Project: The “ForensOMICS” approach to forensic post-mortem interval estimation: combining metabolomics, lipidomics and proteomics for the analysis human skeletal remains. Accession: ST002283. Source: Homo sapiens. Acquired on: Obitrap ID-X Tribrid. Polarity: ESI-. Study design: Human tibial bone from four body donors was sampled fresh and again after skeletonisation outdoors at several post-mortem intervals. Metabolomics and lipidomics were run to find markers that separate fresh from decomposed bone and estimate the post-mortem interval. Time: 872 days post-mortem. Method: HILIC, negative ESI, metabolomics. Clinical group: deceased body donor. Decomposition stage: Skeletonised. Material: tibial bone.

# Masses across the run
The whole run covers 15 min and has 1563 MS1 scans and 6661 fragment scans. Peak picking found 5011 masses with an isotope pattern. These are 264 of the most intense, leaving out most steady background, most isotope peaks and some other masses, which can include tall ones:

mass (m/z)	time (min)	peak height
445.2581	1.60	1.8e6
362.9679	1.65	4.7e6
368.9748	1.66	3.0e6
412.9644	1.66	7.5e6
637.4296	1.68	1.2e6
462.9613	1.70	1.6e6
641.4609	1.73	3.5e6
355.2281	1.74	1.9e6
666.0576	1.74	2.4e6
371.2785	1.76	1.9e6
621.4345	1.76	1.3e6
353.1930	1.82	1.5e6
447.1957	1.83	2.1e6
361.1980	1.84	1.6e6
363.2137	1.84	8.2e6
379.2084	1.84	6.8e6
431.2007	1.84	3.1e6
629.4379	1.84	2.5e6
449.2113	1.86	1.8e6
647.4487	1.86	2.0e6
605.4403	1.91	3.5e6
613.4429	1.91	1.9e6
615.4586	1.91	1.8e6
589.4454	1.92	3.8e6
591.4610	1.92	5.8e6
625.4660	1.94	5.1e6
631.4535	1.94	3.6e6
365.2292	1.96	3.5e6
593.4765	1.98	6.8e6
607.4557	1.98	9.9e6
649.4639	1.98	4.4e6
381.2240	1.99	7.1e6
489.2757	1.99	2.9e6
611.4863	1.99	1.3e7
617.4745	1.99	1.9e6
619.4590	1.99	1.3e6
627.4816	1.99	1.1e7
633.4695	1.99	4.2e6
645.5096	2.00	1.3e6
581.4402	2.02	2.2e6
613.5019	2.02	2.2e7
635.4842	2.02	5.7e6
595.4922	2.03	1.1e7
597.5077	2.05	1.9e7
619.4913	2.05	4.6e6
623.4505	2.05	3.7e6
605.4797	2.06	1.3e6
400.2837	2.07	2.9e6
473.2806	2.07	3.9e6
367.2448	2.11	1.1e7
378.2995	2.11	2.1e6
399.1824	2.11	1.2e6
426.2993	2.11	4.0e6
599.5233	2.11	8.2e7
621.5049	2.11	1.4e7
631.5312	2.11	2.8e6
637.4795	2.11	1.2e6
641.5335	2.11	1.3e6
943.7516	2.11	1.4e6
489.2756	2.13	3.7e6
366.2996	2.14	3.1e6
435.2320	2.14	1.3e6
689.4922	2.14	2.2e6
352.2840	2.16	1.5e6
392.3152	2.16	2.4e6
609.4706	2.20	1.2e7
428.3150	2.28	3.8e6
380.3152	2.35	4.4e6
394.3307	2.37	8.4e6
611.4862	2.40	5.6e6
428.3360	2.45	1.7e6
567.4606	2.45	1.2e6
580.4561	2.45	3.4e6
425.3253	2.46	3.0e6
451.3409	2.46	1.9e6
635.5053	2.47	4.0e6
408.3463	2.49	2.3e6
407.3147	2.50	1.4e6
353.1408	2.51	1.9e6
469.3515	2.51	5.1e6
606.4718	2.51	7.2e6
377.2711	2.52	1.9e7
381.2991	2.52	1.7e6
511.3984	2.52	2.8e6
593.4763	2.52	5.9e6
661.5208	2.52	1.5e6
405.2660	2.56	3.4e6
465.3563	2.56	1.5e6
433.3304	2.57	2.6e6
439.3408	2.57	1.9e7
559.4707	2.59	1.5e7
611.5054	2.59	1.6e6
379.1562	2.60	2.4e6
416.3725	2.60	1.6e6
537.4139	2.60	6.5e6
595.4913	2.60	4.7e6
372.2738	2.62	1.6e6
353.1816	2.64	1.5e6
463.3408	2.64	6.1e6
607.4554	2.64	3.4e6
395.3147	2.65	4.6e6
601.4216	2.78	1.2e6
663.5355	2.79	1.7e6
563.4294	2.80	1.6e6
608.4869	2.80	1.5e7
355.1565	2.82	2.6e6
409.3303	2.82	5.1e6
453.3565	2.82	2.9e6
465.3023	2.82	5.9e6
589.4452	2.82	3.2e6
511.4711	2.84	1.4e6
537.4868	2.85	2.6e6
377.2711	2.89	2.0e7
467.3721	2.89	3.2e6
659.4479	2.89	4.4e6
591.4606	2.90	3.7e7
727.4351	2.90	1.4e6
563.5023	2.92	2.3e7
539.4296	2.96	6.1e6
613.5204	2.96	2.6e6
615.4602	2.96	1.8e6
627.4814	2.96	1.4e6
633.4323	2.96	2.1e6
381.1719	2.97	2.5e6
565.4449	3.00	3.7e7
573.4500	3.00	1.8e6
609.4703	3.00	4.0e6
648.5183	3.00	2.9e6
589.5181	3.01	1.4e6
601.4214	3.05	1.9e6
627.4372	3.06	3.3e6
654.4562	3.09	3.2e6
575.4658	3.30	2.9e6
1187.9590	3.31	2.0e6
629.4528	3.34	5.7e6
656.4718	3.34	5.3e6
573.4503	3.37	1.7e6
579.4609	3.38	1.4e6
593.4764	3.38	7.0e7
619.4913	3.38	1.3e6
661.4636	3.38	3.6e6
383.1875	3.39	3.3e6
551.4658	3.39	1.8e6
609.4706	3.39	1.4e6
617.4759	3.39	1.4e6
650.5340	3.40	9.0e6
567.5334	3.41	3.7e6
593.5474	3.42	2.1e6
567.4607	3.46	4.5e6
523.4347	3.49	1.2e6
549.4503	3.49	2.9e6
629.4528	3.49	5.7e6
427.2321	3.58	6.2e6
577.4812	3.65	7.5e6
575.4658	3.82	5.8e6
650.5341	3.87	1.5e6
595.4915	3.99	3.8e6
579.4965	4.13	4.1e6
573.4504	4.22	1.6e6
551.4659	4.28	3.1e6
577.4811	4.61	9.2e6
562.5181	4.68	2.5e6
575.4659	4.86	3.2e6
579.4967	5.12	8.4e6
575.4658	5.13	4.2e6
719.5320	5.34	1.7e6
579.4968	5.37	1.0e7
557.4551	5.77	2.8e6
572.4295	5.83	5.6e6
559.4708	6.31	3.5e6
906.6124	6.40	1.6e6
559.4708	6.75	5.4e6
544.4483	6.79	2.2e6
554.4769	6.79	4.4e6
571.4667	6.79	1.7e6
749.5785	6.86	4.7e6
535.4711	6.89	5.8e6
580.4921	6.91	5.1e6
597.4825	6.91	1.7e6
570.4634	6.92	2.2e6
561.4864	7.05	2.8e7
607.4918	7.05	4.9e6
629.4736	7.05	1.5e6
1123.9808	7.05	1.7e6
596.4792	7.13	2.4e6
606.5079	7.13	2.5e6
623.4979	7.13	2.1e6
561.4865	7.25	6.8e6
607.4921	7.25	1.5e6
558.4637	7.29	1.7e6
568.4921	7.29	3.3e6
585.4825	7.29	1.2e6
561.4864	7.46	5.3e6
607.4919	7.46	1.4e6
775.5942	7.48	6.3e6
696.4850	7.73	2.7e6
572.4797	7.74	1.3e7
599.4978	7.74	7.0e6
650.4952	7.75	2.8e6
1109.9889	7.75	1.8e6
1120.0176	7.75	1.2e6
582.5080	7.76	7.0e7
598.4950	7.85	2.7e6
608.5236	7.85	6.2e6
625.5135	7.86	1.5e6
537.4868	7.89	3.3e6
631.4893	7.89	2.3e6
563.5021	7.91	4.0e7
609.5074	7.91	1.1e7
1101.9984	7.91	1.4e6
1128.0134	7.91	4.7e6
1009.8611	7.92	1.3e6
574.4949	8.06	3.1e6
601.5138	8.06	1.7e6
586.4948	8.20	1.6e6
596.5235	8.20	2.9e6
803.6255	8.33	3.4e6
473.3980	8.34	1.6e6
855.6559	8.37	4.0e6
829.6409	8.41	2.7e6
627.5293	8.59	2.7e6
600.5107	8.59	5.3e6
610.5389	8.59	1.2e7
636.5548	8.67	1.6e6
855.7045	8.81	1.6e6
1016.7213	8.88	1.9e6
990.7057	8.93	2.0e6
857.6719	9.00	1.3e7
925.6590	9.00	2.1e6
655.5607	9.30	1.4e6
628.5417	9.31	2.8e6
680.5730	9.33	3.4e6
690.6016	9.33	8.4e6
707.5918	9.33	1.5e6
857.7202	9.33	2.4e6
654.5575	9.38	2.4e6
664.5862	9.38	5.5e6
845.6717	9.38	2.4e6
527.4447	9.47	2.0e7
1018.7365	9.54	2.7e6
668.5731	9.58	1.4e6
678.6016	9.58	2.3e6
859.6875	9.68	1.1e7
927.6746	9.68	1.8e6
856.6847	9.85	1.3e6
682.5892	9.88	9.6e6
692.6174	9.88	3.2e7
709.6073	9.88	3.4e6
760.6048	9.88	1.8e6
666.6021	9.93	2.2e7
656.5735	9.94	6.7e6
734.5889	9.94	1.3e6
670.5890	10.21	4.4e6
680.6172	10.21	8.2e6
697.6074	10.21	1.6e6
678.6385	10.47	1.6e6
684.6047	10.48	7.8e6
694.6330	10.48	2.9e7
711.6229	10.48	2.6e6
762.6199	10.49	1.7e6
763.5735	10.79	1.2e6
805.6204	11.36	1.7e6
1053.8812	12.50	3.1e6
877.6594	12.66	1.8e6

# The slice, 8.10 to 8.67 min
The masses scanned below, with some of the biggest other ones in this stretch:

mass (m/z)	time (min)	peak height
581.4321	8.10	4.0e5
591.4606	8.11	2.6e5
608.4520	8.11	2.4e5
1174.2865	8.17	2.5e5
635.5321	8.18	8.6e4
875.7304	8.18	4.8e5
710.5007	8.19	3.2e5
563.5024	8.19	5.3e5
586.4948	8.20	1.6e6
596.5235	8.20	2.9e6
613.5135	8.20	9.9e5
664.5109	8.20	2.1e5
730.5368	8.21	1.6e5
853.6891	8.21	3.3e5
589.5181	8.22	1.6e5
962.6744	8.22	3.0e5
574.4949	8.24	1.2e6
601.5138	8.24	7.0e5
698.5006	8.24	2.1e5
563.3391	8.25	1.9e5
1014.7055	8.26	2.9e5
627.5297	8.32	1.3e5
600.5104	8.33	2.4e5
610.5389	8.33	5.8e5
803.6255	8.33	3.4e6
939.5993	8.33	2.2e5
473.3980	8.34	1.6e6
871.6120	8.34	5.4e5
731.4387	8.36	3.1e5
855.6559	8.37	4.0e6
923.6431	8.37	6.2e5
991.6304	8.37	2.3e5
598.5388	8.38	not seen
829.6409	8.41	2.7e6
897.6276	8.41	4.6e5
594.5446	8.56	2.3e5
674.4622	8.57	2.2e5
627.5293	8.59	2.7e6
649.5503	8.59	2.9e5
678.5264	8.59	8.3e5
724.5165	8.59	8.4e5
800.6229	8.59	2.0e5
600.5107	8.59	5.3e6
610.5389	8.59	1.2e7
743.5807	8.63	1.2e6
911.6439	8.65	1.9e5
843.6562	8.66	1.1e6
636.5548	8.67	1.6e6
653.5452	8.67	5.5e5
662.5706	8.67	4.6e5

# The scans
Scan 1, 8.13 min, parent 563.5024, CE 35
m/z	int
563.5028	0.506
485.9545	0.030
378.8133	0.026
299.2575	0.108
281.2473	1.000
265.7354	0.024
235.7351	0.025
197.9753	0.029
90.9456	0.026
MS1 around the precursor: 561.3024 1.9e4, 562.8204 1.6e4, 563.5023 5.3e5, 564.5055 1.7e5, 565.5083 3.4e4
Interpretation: Fragment formulas: 299.2575 C18H35O3-, 281.2473 C18H33O2-. Best ion formula, uncertain: C36H67O4-. Confidence 0.82.

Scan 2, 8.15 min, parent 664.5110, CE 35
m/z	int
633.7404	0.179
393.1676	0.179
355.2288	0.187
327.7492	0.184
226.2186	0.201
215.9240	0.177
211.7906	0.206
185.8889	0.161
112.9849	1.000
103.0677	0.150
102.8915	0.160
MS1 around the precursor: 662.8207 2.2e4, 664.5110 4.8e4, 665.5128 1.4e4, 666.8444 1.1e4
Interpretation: Best ion formula, uncertain: C37H71NNaO7-. This ion alone may not settle the call. Some main peaks are unassigned, so the spectrum may be mixed.

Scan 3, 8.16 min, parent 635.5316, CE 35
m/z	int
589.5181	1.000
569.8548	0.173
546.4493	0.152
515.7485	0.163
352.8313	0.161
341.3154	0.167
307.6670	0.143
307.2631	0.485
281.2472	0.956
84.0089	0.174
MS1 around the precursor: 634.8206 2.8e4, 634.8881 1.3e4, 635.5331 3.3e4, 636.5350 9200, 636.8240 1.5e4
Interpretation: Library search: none. Ranked ion formulas (unconfirmed): C38H71N2O5-, score 0.15.

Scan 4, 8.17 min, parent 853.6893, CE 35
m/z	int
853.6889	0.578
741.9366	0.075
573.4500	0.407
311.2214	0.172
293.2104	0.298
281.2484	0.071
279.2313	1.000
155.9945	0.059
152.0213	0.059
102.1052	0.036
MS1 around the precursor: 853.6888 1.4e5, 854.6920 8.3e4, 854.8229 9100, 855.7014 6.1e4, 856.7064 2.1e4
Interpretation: Fragment formulas: 573.4500 C36H61O5-, 311.2214 C18H31O4-, 293.2104 C18H29O3-, 281.2484 C18H33O2-, 279.2313 C18H31O2-. Best ion formula, uncertain: C54H93O7-. Confidence 0.77.

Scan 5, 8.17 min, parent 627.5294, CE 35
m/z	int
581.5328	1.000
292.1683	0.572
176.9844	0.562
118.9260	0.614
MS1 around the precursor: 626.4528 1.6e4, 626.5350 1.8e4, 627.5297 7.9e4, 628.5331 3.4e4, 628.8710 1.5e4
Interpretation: Likely inorganic or metal-containing ion. Confidence 0.65.

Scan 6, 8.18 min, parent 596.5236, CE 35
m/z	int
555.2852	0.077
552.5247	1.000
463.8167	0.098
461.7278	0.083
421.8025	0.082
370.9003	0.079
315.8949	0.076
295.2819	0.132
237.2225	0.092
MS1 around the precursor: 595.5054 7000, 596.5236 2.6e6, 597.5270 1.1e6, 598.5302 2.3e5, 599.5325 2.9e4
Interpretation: Likely inorganic or metal-containing ion. Confidence 0.65.

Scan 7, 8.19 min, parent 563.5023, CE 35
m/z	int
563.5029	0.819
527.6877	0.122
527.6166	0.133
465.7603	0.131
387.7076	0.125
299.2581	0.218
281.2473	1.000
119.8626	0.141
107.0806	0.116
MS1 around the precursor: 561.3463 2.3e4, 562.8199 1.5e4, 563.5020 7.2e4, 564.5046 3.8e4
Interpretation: Assigned ions: 299.2581 C18H35O3-, 281.2473 C18H33O2-. Best ion formula, uncertain: C36H67O4-. Confidence 0.70.

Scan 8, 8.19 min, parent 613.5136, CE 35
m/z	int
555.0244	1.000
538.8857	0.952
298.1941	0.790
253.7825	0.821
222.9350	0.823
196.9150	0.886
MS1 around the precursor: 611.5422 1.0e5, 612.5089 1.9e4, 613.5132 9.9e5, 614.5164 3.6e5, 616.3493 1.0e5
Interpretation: Likely inorganic or metal-containing ion. Confidence 0.65.

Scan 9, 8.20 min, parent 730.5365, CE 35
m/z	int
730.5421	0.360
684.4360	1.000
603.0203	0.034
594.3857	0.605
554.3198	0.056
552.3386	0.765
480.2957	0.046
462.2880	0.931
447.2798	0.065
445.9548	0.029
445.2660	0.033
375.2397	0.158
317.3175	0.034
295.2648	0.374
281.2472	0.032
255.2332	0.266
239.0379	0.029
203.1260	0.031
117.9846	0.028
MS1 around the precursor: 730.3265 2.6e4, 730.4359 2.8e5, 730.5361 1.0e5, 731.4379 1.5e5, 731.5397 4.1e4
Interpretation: Assigned product ions: 295.2648 C19H35O2-, 255.2332 C16H31O2-. Best ion formula, uncertain: C40H77NO8P-. Some main peaks are unassigned, so the spectrum may be mixed. The spectrum may be mixed.

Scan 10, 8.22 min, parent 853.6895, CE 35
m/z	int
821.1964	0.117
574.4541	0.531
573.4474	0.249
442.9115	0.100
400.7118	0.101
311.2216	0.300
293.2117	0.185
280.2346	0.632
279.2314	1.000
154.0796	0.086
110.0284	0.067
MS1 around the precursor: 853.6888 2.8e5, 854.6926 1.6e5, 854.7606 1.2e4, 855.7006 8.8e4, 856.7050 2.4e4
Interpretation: Best ion formula, uncertain: C54H93O7-. This scan alone may not settle the call. Confidence 0.76.

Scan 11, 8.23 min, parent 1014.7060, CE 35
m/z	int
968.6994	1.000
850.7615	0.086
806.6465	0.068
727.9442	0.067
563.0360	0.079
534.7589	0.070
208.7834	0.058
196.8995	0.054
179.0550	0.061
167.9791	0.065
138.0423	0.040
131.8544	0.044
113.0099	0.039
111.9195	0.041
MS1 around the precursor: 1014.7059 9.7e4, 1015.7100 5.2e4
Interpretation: Best ion formula, uncertain: C59H101NO10P-. This scan alone may not settle the call. Confidence 0.72.

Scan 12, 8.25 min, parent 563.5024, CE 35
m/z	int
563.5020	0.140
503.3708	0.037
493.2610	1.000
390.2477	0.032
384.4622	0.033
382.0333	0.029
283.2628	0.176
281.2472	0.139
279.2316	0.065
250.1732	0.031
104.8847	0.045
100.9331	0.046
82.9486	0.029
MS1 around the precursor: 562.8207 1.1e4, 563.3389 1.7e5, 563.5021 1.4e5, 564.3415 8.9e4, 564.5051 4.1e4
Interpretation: Best ion formula, uncertain: C36H67O4-. This scan alone may not settle the call. Some main peaks are unassigned, so the spectrum may be mixed. The spectrum may be mixed.

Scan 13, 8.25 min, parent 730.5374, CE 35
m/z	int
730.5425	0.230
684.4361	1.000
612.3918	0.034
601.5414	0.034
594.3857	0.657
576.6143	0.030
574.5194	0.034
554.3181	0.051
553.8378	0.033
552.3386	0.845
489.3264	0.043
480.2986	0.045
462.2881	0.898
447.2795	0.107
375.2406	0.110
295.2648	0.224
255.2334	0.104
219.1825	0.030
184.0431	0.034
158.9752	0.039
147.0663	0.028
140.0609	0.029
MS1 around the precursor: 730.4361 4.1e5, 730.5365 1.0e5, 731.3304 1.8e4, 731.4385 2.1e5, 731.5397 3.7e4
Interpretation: Fragment formulas: 295.2648 C19H35O2-, 255.2334 C16H31O2-. Best ion formula, uncertain: C40H77NO8P-. Some main peaks are unassigned, so the spectrum may be mixed. The spectrum may be mixed.

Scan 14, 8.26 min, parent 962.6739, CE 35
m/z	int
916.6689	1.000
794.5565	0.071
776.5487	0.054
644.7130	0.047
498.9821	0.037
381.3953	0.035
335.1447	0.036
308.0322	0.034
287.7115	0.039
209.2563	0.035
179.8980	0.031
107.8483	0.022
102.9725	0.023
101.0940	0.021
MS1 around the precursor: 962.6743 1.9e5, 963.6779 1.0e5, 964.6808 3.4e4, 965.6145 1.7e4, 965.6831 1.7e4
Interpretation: Best ion formula, uncertain: C51H96NO15-. This scan alone may not settle the call. Confidence 0.74.

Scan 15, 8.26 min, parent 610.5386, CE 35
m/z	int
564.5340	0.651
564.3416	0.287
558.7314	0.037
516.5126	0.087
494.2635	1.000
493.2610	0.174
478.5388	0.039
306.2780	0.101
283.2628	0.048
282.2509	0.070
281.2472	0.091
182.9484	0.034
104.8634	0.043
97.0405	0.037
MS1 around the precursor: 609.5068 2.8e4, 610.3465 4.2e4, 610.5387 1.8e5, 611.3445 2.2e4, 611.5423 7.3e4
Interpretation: Composition C37H72NO5-; not identified further. This scan alone may not settle the call. Some main peaks are unassigned, so the spectrum may be mixed.

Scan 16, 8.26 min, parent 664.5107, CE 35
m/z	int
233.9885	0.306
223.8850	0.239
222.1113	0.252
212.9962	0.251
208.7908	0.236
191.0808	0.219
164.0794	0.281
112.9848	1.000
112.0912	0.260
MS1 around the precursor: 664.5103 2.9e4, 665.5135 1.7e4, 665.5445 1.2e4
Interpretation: Best ion formula, uncertain: C37H71NNaO7-. This ion alone may not settle the call.

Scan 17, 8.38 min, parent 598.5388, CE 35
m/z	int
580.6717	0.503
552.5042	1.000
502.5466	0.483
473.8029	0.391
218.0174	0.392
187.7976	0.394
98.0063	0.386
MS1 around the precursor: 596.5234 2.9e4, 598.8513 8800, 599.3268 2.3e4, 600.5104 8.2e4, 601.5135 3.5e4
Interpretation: Likely inorganic or metal-containing ion. Confidence 0.65.

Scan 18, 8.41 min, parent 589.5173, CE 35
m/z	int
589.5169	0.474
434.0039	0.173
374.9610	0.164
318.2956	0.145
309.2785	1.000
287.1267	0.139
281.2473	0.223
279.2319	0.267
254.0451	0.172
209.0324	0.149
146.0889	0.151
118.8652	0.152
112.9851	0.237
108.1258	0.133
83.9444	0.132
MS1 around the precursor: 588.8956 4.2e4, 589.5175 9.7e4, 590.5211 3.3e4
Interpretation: Best ion formula, uncertain: C38H69O4-.

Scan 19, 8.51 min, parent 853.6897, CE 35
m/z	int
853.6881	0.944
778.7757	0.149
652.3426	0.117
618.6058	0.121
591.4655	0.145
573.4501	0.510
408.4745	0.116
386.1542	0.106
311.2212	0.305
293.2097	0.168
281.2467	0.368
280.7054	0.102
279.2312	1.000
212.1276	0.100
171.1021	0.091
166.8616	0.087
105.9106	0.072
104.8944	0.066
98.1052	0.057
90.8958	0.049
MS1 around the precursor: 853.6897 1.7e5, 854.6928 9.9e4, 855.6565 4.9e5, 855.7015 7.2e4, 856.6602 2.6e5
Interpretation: Best ion formula, uncertain: C54H93O7-. Confidence 0.77.

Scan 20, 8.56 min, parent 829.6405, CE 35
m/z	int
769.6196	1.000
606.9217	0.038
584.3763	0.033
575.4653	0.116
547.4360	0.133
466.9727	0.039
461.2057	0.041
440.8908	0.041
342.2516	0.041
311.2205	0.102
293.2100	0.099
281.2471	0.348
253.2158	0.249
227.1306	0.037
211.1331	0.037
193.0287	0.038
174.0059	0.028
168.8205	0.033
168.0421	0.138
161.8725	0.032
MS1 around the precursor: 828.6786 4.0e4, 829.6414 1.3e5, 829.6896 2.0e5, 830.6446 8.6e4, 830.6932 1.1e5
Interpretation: Tentatively the lipid PE-Cer 42:2;O2 (C44H87N2O6P, [M+CH3COO]-). This scan alone may not settle the call. Confidence 0.50. The spectrum may be mixed.

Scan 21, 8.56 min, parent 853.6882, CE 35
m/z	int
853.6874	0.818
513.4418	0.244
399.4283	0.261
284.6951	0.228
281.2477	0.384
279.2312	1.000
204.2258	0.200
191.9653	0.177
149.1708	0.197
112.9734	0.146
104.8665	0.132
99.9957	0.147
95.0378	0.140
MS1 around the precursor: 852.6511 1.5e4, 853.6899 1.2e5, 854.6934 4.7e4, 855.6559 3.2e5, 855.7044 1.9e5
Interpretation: Best ion formula, uncertain: C54H93O7-. This scan alone may not settle the call.

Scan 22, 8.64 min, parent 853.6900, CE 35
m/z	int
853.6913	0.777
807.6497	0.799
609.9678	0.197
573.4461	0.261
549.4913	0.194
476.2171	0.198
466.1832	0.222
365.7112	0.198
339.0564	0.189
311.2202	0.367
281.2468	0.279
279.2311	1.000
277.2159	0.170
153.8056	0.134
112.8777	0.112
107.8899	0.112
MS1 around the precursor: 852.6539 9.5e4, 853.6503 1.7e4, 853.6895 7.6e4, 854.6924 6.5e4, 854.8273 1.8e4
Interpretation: Best ion formula, uncertain: C54H93O7-. This scan alone may not settle the call. Confidence 0.76.

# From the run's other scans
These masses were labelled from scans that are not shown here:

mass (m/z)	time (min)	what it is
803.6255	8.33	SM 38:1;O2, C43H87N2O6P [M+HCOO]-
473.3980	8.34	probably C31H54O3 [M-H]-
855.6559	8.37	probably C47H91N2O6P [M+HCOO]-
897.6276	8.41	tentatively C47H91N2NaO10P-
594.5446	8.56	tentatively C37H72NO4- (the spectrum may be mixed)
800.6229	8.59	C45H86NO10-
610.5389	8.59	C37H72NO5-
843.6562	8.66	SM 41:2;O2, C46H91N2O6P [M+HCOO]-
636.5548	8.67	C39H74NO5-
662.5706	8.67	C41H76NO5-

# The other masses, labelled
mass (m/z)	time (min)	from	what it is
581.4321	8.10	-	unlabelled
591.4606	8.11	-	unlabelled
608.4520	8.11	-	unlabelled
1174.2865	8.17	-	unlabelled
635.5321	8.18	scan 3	unlabelled
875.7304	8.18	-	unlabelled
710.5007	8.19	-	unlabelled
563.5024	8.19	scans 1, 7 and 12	tentatively C36H67O4-
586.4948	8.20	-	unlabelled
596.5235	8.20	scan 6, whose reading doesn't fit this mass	unlabelled
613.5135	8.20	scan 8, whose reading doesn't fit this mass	unlabelled
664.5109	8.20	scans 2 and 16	tentatively C37H71NNaO7- (the spectrum may be mixed)
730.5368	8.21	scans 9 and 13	tentatively C40H77NO8P- (the spectrum may be mixed)
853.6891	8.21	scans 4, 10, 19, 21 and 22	tentatively C54H93O7-
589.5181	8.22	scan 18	tentatively C38H69O4-
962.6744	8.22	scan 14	tentatively C51H96NO15-
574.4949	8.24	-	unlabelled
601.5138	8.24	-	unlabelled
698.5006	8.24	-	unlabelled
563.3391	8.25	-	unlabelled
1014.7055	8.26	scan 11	tentatively C59H101NO10P-
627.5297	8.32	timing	probably [M+NO3]- of the molecule that gives 610.5389 (C36H71NO3)
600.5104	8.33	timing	probably [M+Cl]- of the molecule that gives 610.5389 (C36H71NO3)
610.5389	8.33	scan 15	probably C37H72NO5- (the spectrum may be mixed), which with 600.5104 and 627.5297 fits [M+HCOO]- of C36H71NO3
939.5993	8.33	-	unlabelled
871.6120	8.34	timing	probably [M+HCOO+HCOONa]- of the molecule that gives 803.6255 (SM 38:1;O2)
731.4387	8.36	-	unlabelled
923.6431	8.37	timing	probably [M+HCOO+HCOONa]- of the molecule that gives 855.6559 (C47H91N2O6P)
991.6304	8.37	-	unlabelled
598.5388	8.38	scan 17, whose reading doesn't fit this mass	unlabelled
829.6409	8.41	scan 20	tentatively PE-Cer 42:2;O2, C44H87N2O6P [M+CH3COO]- (the spectrum may be mixed)
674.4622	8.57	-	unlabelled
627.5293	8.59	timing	probably [M+NO3]- of the molecule that gives 610.5389 (C36H71NO3)
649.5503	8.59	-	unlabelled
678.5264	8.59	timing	probably [M+HCOO+HCOONa]- of the molecule that gives 610.5389 (C36H71NO3)
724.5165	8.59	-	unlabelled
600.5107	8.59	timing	probably [M+Cl]- of the molecule that gives 610.5389 (C36H71NO3)
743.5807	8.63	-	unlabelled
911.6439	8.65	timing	probably [M+HCOO+HCOONa]- of the molecule that gives 843.6562 (SM 41:2;O2)
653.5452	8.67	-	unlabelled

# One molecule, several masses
- At 8.33 min, 2 masses probably come from one molecule, SM 38:1;O2 (C43H87N2O6P): 803.6255 [M+HCOO]- and 871.6120 [M+HCOO+HCOONa]-.
- At 8.33 min, 3 masses probably come from one molecule, C36H71NO3: 610.5389 [M+HCOO]-, 600.5104 [M+Cl]- and 627.5297 [M+NO3]-.
- At 8.37 min, 2 masses probably come from one molecule, C47H91N2O6P: 855.6559 [M+HCOO]- and 923.6431 [M+HCOO+HCOONa]-.
- At 8.59 min, 4 masses probably come from one molecule, C36H71NO3: 610.5389 [M+HCOO]-, 600.5107 [M+Cl]-, 627.5293 [M+NO3]- and 678.5264 [M+HCOO+HCOONa]-.
- At 8.66 min, 2 masses probably come from one molecule, SM 41:2;O2 (C46H91N2O6P): 843.6562 [M+HCOO]- and 911.6439 [M+HCOO+HCOONa]-.